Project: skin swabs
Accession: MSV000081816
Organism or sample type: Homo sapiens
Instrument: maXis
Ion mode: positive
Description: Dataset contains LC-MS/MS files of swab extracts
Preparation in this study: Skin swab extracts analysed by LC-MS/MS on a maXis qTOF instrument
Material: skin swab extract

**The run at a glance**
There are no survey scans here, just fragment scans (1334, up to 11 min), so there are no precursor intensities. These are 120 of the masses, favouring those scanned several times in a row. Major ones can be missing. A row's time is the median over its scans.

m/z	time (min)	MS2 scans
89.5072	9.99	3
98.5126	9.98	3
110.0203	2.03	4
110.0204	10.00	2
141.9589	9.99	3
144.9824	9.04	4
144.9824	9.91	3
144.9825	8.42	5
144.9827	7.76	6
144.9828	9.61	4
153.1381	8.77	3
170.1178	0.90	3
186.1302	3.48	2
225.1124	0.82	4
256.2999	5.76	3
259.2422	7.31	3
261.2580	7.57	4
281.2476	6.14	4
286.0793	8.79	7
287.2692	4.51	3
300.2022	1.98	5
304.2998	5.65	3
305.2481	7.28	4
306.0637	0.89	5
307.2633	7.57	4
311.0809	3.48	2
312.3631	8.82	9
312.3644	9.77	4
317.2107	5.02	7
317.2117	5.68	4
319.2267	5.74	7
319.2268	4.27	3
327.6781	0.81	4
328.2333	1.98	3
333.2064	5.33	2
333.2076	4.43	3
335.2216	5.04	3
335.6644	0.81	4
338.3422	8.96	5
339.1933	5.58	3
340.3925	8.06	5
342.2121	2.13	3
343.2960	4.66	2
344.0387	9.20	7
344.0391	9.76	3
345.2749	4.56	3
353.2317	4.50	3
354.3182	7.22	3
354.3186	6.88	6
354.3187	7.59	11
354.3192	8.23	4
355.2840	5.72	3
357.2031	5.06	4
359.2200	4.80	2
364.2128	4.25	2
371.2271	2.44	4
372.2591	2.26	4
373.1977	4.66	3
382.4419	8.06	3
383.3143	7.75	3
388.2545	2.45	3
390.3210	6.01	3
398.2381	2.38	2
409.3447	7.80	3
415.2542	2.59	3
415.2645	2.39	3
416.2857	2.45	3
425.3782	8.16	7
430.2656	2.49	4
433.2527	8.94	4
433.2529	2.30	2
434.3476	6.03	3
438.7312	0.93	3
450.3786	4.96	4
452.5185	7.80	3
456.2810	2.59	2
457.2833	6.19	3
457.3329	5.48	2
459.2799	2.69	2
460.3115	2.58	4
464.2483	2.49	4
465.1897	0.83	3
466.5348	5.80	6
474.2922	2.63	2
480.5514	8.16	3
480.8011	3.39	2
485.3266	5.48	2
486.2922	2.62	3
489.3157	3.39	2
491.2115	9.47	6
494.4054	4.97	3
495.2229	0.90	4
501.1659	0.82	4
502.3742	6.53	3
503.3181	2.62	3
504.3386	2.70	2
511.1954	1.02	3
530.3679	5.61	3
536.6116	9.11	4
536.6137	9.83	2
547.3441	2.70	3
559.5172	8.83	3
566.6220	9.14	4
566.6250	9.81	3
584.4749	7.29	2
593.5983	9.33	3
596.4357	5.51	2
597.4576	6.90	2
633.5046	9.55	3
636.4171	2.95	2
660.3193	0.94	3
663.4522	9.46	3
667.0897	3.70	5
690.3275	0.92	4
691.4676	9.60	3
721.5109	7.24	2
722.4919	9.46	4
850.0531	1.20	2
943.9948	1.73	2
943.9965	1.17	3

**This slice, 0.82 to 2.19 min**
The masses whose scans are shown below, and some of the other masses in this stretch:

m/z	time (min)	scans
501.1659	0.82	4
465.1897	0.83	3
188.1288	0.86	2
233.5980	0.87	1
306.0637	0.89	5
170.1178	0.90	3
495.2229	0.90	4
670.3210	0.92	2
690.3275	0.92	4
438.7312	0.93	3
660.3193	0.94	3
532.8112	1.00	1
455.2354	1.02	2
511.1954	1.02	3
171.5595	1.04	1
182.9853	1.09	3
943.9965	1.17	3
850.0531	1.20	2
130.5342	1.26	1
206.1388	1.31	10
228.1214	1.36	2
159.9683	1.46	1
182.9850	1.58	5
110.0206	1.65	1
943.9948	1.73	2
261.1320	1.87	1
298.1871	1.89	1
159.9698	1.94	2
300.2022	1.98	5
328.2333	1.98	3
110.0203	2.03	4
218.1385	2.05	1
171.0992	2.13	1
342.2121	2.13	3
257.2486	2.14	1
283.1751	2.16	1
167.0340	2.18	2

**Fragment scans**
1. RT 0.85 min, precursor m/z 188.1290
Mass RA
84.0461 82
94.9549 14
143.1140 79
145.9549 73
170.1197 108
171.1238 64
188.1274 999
Composition C9H18NO3+; not identified further. This scan alone may not settle the call.

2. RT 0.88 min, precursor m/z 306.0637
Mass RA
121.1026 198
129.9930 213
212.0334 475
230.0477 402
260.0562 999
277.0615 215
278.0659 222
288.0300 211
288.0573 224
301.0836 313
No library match. No confident formula. Precursor loses CH2O2 to 260.0562. Fragments with one fitting formula: 121.1026 C9H13+.

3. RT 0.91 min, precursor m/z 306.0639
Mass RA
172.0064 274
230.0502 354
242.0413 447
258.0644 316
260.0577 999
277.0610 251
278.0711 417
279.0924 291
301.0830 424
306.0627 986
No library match. No confident formula. Precursor loses CO to 278.0711, CH2O2 to 260.0577.

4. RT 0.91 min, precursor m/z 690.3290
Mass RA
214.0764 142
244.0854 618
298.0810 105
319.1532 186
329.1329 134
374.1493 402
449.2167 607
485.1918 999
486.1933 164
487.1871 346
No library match. Ranked ion formulas (unconfirmed): C32H52NO15+, score 0.13; C39H48NO10+, score 0.09.

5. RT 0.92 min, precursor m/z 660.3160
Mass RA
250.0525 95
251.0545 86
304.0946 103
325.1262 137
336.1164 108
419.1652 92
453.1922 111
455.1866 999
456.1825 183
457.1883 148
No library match. Ranked ion formulas (unconfirmed): C38H46NO9+, score 0.17.

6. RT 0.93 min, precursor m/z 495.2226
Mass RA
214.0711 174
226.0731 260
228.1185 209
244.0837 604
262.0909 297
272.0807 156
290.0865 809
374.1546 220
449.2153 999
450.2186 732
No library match. Ranked ion formulas (unconfirmed): C26H31N4O6+, score 0.09. Precursor loses CH2O2 to 449.2153.

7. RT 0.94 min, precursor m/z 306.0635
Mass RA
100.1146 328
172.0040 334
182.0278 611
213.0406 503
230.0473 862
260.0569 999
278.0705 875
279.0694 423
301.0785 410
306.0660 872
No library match. Ranked ion formulas (unconfirmed): C11H16NO7S+, score 0.41. Precursor loses CO to 278.0705, CH2O2 to 260.0569.

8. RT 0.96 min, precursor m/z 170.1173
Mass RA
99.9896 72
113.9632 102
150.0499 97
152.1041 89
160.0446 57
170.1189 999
Ion formula probably C9H16NO2+.

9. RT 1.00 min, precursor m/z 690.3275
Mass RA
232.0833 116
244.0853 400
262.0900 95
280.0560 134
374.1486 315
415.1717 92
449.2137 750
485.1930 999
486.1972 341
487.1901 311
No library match. Ranked ion formulas (unconfirmed): C39H48NO10+, score 0.11.

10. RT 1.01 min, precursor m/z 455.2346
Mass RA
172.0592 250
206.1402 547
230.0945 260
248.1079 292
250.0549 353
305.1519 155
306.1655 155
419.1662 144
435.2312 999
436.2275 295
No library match. No confident formula. Precursor loses HF to 435.2312.

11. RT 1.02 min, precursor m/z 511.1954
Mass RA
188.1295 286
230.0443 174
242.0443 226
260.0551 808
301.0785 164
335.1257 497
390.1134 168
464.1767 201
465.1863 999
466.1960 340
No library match. Ranked ion formulas (unconfirmed): C23H31N2O11+, score 0.09. Precursor loses CH2O2 to 465.1863.

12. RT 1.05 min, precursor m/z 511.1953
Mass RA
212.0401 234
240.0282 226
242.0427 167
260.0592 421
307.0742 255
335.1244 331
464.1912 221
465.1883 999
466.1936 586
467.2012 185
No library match. Ranked ion formulas (unconfirmed): C23H31N2O11+, score 0.10. Precursor loses CO2 to 467.2012, CH2O2 to 465.1883.

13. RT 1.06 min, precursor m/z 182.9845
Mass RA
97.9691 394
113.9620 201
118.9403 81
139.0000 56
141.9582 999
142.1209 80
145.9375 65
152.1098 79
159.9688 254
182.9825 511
Reads as inorganic or metal-containing ion. Confidence 0.80.

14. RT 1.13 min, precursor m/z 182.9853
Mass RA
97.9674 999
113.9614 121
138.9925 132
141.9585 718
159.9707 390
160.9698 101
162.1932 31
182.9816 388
Reads as inorganic or metal-containing ion. Confidence 0.80.

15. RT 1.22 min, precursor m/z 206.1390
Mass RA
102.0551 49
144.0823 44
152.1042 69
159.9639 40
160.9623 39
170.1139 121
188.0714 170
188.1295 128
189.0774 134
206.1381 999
Ion formula probably C9H20NO4+.

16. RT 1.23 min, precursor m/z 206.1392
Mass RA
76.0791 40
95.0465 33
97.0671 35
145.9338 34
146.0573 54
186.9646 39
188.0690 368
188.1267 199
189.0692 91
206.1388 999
Composition C9H20NO4+; not identified further.

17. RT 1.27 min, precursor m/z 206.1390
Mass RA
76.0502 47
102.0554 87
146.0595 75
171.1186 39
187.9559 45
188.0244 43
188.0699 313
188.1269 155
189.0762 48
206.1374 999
Composition C9H20NO4+; not identified further.

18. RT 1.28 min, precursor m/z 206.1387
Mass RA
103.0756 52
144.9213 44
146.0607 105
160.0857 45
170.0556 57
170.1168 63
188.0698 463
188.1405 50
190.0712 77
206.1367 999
Composition C9H20NO4+; not identified further. This scan alone may not settle the call.

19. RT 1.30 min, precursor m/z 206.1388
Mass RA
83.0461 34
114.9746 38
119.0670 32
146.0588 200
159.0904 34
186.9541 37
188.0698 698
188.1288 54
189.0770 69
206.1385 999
Composition C9H20NO4+; not identified further.

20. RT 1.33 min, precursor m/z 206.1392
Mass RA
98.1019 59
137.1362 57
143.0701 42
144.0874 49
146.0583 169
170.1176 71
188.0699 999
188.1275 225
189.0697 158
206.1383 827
Ion formula probably C9H20NO4+.

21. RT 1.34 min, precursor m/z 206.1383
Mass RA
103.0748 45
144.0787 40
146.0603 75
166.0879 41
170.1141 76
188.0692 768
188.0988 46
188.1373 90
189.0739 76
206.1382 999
Composition C9H20NO4+; not identified further.

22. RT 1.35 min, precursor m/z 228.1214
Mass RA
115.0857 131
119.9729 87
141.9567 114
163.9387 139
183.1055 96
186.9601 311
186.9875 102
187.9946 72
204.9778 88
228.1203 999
Composition C9H19NNaO4+; not identified further. This ion alone may not settle the call.

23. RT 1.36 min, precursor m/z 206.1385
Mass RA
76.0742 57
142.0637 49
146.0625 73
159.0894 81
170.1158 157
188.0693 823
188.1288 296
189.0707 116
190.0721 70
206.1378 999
Ion formula probably C9H20NO4+.

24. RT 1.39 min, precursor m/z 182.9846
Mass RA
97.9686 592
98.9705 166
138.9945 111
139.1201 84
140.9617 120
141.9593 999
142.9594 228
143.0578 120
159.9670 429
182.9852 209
Reads as inorganic or metal-containing ion. This scan alone may not settle the call. Confidence 0.78.

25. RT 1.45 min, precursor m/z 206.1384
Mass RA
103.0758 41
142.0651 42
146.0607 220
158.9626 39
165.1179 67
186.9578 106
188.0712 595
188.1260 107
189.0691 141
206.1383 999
Composition C9H20NO4+; not identified further.

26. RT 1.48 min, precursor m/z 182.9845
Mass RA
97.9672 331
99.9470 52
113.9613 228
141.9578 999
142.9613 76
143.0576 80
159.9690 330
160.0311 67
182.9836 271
Reads as inorganic or metal-containing ion. Confidence 0.80.

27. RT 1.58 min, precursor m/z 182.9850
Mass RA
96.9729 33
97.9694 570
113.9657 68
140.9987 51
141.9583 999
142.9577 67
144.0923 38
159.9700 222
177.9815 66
Reads as inorganic or metal-containing ion. Confidence 0.80.

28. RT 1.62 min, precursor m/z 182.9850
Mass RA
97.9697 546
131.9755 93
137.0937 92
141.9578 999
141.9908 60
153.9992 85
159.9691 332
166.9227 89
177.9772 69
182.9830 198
Reads as inorganic or metal-containing ion. Confidence 0.80.

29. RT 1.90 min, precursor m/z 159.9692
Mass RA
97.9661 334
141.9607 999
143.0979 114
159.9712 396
Ion formula probably C4H2NO4S+. This scan alone may not settle the call. Confidence 0.80.

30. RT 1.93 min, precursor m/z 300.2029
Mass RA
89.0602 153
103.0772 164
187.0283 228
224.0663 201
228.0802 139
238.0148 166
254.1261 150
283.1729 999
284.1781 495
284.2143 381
Ion formula probably C12H30NO7+. This scan alone may not settle the call. Much of the strong signal is not assigned to this ion.

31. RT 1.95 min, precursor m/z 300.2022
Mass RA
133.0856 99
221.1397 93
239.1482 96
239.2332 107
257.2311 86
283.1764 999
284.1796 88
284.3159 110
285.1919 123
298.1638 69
Ion formula probably C12H30NO7+. This ion alone may not settle the call. Confidence 0.78.

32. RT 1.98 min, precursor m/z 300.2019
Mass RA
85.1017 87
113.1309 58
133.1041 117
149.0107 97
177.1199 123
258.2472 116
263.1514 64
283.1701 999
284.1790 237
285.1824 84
Composition C12H30NO7+; not identified further. This scan alone may not settle the call. Much of the strong signal is not assigned to this ion.

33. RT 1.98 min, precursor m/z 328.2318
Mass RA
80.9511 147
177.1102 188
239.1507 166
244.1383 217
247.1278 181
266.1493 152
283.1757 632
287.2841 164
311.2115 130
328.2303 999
Ion formula probably C14H34NO7+. This scan alone may not settle the call.

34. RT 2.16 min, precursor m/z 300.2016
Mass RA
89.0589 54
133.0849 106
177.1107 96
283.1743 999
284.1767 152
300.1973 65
Hexaethylene glycol, OCCOCCOCCOCCOCCOCCO; C12H26O7, [M+NH4]+. No standard was run. Confidence 0.96. Likely class: Organooxygen compounds.
Ranked candidates for C12H26O7 [M+NH4]+:
  0.96 Hexaethylene glycol, OCCOCCOCCOCCOCCOCCO
  0.04 other

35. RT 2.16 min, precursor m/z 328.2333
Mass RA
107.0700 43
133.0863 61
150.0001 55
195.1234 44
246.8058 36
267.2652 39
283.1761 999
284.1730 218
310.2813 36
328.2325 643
Ion formula probably C14H34NO7+. Confidence 0.87. Likely class: Organooxygen compounds. This scan alone may not settle the call.

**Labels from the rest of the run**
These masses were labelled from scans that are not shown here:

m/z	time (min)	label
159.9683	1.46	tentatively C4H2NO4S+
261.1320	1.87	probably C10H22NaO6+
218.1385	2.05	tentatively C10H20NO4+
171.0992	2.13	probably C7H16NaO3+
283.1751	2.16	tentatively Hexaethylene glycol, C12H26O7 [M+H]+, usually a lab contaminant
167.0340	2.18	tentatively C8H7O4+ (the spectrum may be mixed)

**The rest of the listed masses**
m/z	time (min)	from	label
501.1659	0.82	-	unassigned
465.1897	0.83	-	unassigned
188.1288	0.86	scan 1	probably C9H18NO3+
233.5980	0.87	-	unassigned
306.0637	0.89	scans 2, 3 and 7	unassigned
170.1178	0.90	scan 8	tentatively C9H16NO2+
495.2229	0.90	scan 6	unassigned
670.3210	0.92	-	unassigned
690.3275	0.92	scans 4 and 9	unassigned
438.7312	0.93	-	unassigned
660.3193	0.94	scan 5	unassigned
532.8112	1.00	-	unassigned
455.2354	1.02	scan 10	unassigned
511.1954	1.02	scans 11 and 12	unassigned
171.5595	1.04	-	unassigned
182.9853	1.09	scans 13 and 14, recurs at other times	probably an inorganic or metal-containing ion (perhaps background, or a peak's tail)
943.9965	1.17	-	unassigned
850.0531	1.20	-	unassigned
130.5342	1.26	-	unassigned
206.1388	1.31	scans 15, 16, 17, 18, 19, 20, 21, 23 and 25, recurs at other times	tentatively C9H20NO4+ (perhaps background, or a peak's tail)
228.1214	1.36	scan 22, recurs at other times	probably C9H19NNaO4+ (perhaps background, or a peak's tail)
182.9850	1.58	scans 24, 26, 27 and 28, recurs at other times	probably an inorganic or metal-containing ion (perhaps background, or a peak's tail)
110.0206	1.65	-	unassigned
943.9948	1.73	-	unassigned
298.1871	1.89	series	probably an ethoxylated polymer, one of a series 44.026 Da apart in neutral mass
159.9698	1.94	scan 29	tentatively C4H2NO4S+
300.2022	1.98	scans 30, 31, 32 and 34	Hexaethylene glycol, C12H26O7 [M+NH4]+, usually a lab contaminant
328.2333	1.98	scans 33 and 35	tentatively C14H34NO7+, in a PEG-type series, so probably a contaminant
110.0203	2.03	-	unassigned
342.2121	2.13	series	probably an ethoxylated polymer, one of a series 44.026 Da apart in neutral mass
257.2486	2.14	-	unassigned